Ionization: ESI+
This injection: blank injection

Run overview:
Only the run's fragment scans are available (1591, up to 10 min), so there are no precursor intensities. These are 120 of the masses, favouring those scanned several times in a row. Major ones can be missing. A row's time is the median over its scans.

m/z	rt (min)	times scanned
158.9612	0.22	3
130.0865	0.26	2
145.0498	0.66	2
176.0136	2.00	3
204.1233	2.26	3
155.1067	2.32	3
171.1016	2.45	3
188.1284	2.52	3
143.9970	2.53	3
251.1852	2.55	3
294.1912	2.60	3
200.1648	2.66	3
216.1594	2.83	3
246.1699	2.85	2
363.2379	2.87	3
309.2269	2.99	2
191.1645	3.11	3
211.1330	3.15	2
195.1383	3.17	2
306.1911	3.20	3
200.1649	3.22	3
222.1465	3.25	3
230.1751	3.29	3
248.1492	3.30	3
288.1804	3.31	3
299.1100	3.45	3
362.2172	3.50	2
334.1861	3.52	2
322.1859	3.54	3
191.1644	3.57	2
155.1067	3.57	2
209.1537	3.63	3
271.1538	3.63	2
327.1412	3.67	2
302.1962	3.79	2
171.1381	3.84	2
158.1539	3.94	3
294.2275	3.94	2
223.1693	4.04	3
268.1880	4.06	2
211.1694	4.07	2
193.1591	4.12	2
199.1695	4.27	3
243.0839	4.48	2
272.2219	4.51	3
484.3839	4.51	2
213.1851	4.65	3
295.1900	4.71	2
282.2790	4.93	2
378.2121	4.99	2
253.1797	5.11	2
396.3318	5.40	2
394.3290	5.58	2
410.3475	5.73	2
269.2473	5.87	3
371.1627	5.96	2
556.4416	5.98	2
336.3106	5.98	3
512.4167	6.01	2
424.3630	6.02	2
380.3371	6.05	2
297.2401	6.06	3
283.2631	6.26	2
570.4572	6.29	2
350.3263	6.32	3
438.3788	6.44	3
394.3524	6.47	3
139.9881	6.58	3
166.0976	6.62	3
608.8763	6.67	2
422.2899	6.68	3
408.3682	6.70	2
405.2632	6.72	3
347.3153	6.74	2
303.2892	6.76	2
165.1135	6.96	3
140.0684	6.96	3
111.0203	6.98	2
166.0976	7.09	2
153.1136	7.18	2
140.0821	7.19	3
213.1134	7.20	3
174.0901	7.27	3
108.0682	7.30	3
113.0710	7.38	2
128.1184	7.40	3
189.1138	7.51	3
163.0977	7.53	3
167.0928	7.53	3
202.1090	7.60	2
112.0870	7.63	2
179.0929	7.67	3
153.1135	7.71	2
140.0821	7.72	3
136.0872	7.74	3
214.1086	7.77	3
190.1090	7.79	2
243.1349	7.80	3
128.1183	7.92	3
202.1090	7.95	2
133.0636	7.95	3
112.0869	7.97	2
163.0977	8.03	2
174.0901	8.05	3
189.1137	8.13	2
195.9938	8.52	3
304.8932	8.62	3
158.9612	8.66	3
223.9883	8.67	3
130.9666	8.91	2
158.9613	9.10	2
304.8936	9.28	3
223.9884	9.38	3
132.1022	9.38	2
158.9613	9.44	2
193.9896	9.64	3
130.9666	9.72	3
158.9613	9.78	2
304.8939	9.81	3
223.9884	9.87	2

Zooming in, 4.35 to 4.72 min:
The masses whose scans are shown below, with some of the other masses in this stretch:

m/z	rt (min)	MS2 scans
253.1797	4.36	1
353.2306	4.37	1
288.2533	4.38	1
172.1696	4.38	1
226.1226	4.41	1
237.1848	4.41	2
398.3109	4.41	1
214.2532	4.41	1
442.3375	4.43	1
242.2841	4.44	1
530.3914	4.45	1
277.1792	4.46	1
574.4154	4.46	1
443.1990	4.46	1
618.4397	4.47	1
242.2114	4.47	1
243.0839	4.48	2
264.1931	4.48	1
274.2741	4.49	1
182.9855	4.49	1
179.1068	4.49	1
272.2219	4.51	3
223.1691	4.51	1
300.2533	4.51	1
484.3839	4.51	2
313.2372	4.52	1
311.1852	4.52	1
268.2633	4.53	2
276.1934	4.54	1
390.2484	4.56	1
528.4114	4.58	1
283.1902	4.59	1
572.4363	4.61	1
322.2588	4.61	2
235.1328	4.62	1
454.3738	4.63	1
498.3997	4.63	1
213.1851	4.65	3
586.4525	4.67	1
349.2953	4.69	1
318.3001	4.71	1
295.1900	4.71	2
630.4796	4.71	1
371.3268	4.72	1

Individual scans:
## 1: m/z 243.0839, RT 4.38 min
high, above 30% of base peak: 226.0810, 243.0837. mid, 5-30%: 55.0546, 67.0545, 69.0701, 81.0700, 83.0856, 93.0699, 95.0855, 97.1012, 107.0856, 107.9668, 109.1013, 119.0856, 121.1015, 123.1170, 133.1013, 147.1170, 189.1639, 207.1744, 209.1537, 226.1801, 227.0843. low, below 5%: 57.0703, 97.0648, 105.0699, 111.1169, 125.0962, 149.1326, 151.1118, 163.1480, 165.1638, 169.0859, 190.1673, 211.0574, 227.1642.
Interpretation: Tentative formulas, best first: C15H15OS+, score 0.66. Low-mass fragments fit 119.0856 C9H11+, 83.0856 C6H11+, 81.0700 C6H9+, 69.0701 C5H9+, 55.0546 C4H7+.

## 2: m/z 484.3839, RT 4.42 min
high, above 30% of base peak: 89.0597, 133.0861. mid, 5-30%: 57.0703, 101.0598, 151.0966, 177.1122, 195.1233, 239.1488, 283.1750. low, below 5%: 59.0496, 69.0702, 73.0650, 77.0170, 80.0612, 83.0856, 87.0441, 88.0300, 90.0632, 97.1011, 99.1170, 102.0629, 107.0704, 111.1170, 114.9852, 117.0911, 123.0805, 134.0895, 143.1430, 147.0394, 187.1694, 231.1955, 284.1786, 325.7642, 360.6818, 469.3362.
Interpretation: Ion C24H54NO8+, likely [M+NH4]+ of C24H50O8; structure open. Confidence 0.95.
Structure candidates for C24H50O8 [M+NH4]+, most likely first: OCCCCCCCCCCCCOCCOCCOCCOCCOCCOCCO: 0.26; CCCCCCCCCCC(O)COCCOCCOCCOCCOCCOCCO: 0.06; not listed: 0.68

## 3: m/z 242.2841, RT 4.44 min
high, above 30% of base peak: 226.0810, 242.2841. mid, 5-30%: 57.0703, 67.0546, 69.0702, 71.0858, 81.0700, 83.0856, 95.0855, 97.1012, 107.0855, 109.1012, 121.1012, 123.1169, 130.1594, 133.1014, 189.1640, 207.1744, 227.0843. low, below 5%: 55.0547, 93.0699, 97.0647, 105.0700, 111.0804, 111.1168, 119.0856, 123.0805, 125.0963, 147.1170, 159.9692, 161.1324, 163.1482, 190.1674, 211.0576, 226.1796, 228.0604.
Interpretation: Best ion formula, uncertain: C16H36N+.

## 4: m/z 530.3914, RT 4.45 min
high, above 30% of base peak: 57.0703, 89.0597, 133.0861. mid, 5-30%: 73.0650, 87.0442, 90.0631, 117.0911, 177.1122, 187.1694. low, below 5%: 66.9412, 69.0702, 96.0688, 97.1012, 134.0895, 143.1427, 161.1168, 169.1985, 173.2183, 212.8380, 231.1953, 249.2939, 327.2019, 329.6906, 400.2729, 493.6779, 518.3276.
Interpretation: [M+NH4]+ of C25H52O10; best candidate, uncertain: CCCCCCCOCCOCCOCCOCCOCCOCCOCCOCCOCCO. Confidence 0.62.
Structure candidates for C25H52O10 [M+NH4]+, most likely first: CCCCCCCOCCOCCOCCOCCOCCOCCOCCOCCOCCO: 0.62; not listed: 0.38

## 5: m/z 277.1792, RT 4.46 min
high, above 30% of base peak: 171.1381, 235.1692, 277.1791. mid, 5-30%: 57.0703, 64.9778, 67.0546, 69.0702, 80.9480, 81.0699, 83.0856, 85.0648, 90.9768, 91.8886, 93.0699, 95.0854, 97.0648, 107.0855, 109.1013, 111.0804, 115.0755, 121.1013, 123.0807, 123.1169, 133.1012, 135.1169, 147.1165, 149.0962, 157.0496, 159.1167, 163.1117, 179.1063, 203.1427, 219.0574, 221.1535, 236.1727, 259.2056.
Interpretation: Best ion formula, uncertain: C17H25O3+. This scan alone may not settle the call. Confidence 0.84.

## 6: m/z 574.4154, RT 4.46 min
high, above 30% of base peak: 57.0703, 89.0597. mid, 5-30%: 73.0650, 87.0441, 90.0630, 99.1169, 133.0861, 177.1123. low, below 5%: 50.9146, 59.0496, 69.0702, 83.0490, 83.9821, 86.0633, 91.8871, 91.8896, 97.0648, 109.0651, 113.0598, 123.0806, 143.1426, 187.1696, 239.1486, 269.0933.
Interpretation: Fragment formulas: 177.1123 C8H17O4+, 133.0861 C6H13O3+, 89.0597 C4H9O2+, 87.0441 C4H7O2+, 73.0650 C4H9O+, 57.0703 C4H9+. [M+NH4]+ of C27H56O11; best candidate, uncertain: CCCCCCCOCCOCCOCCOCCOCCOCCOCCOCCOCCOCCO. Confidence 0.62.
Structure candidates for C27H56O11 [M+NH4]+, most likely first: CCCCCCCOCCOCCOCCOCCOCCOCCOCCOCCOCCOCCO: 0.62; not listed: 0.38

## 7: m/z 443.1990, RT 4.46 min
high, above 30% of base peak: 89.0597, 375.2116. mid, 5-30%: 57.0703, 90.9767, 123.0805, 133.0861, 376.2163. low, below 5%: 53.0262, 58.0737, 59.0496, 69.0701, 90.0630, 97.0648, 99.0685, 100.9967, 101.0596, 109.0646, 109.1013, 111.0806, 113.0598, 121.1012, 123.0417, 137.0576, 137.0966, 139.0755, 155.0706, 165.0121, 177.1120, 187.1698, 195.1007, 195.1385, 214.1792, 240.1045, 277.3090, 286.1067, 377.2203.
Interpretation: Low-mass fragments fit 133.0861 C6H13O3+, 123.0805 C8H11O+, 89.0597 C4H9O2+, 57.0703 C4H9+.

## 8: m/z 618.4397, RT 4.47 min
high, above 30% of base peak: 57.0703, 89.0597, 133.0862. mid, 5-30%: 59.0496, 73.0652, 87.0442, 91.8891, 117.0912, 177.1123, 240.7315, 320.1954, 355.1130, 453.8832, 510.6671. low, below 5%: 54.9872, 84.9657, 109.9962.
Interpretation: [M+NH4]+ of C29H60O12; best candidate, uncertain: CCCCCCCOCCOCCOCCOCCOCCOCCOCCOCCOCCOCCOCCO. Confidence 0.61. Class: Organooxygen compounds.
Structure candidates for C29H60O12 [M+NH4]+, most likely first: CCCCCCCOCCOCCOCCOCCOCCOCCOCCOCCOCCOCCOCCO: 0.61; not listed: 0.39

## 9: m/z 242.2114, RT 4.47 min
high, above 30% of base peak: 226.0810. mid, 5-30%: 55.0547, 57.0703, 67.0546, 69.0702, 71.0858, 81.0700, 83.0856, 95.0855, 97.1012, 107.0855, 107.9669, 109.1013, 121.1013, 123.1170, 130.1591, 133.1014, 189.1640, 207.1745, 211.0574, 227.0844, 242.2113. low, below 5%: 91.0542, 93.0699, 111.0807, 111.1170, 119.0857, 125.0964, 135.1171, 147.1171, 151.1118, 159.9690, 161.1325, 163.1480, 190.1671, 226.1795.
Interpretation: Composition C14H28NO2+; not identified further. Confidence 0.99.

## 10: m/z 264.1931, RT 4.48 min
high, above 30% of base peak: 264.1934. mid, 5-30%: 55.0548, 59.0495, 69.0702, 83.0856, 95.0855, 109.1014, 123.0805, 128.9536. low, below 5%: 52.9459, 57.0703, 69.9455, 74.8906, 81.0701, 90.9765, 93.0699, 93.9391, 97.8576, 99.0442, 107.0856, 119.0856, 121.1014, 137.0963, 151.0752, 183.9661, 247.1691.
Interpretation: Composition C14H27NNaO2+; not identified further. This ion alone may not settle the call. Confidence 0.97.

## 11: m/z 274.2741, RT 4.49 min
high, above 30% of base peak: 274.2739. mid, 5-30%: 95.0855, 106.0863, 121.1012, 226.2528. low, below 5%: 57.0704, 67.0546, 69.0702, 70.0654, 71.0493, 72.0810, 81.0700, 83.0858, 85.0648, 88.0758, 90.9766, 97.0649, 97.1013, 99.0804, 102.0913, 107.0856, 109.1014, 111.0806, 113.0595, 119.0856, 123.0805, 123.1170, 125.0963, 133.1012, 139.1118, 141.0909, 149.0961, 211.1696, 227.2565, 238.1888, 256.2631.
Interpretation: Assigned ions: 226.2528 C15H32N+, 121.1012 C9H13+, 109.1014 C8H13+, 106.0863 C4H12NO2+, 102.0913 C5H12NO+, 95.0855 C7H11+. Best ion formula, uncertain: C16H36NO2+. Confidence 0.87.

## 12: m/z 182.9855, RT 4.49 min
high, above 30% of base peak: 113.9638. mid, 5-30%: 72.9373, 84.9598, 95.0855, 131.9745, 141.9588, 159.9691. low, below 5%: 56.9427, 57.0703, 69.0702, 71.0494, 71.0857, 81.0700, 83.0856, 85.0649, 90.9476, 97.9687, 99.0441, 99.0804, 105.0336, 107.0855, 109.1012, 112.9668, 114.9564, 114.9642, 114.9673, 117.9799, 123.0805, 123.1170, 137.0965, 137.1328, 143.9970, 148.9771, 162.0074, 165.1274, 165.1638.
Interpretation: Likely inorganic or metal-containing ion. Confidence 0.80.

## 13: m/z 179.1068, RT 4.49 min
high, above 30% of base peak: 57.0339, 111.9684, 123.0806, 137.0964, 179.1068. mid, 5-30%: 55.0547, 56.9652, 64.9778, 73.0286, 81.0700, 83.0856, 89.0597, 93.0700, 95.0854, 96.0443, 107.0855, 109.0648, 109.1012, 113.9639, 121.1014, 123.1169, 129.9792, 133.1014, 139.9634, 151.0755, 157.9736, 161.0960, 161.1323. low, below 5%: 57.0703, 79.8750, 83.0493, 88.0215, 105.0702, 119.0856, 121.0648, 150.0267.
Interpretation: Peaks explained: 137.0964 C9H13O+, 123.0806 C8H11O+, 121.1014 C9H13+, 57.0339 C3H5O+. Ion C11H15O2+, likely [M+H]+ of C11H14O2; structure open. Confidence 0.93.

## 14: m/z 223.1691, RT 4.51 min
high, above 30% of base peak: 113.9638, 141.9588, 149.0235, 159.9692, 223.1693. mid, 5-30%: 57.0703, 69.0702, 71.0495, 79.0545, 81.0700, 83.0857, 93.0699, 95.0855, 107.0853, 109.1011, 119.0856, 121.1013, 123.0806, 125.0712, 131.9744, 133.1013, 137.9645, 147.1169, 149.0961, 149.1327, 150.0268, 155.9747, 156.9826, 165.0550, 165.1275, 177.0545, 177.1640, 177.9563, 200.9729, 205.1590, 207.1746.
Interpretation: Composition C14H23O2+; not identified further. This scan alone may not settle the call. Much of the strong signal is not assigned to this ion.

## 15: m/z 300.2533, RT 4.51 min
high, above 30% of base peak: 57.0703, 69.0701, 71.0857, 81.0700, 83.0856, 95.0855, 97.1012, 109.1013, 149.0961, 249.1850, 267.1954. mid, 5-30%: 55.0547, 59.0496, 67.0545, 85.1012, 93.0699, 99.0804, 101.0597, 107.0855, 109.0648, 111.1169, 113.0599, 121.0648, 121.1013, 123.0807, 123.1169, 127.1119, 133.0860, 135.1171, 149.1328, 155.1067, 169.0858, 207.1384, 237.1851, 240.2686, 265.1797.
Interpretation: Ion C17H34NO3+, likely [M+NH4]+ of C17H30O3; structure open. Confidence 0.88.

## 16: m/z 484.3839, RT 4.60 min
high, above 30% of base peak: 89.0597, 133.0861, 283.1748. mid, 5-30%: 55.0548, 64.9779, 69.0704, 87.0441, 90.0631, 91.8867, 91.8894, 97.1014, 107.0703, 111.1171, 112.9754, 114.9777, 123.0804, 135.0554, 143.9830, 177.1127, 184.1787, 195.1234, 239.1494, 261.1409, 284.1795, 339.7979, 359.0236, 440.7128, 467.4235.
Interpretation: Ion C24H54NO8+, likely [M+NH4]+ of C24H50O8; structure open. Confidence 0.93.
Structure candidates for C24H50O8 [M+NH4]+, most likely first: OCCCCCCCCCCCCOCCOCCOCCOCCOCCOCCO: 0.26; CCCCCCCCCCC(O)COCCOCCOCCOCCOCCOCCO: 0.06; not listed: 0.68

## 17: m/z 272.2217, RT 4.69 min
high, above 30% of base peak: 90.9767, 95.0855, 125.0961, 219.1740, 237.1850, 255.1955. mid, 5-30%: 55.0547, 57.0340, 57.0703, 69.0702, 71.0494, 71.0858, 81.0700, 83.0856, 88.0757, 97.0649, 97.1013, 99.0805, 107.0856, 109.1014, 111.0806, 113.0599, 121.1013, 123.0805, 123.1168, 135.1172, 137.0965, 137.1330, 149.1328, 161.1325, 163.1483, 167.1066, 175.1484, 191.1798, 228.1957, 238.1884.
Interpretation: Ion C15H30NO3+, likely [M+NH4]+ of C15H26O3; structure open. Confidence 0.93.

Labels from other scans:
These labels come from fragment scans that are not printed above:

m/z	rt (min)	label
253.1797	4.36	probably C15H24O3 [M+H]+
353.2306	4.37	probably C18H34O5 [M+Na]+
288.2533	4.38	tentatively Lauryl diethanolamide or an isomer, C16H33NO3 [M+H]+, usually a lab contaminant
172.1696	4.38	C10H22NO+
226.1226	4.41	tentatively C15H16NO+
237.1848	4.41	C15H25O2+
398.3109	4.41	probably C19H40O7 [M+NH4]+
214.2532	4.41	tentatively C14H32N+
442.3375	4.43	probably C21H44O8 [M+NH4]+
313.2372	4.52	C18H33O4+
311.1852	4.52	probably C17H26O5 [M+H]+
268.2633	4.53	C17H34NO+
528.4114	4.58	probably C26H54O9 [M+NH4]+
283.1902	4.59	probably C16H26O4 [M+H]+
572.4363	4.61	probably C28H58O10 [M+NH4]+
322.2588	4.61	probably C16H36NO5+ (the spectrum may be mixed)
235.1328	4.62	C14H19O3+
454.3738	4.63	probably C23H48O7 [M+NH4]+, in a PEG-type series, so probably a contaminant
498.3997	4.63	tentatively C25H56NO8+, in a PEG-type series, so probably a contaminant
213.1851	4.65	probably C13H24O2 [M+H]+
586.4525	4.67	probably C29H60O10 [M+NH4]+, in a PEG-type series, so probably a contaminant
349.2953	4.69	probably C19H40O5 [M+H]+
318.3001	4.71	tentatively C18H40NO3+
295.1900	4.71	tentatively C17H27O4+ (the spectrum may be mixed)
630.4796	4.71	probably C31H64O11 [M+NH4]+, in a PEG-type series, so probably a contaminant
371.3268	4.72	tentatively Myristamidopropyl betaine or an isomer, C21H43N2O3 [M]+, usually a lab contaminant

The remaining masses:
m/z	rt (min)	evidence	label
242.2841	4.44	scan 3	tentatively C16H36N+
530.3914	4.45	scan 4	tentatively CCCCCCCOCCOCCOCCOCCOCCOCCOCCOCCOCCO, C25H52O10 [M+NH4]+, usually a lab contaminant
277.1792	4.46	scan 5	tentatively C17H25O3+
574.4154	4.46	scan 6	tentatively CCCCCCCOCCOCCOCCOCCOCCOCCOCCOCCOCCOCCO, C27H56O11 [M+NH4]+, usually a lab contaminant
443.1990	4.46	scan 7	unknown
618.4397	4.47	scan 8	tentatively CCCCCCCOCCOCCOCCOCCOCCOCCOCCOCCOCCOCCOCCO, C29H60O12 [M+NH4]+, usually a lab contaminant
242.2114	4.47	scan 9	C14H28NO2+
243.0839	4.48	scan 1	unknown
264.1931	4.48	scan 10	probably C14H27NNaO2+
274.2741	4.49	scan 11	tentatively C16H36NO2+
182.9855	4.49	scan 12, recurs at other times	probably an inorganic or metal-containing ion (perhaps background, or a peak's tail)
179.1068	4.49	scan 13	probably C11H14O2 [M+H]+
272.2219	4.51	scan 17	probably C15H26O3 [M+NH4]+
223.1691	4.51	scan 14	probably C14H23O2+ (the spectrum may be mixed)
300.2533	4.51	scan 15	probably C17H30O3 [M+NH4]+
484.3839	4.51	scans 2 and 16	probably C24H50O8 [M+NH4]+
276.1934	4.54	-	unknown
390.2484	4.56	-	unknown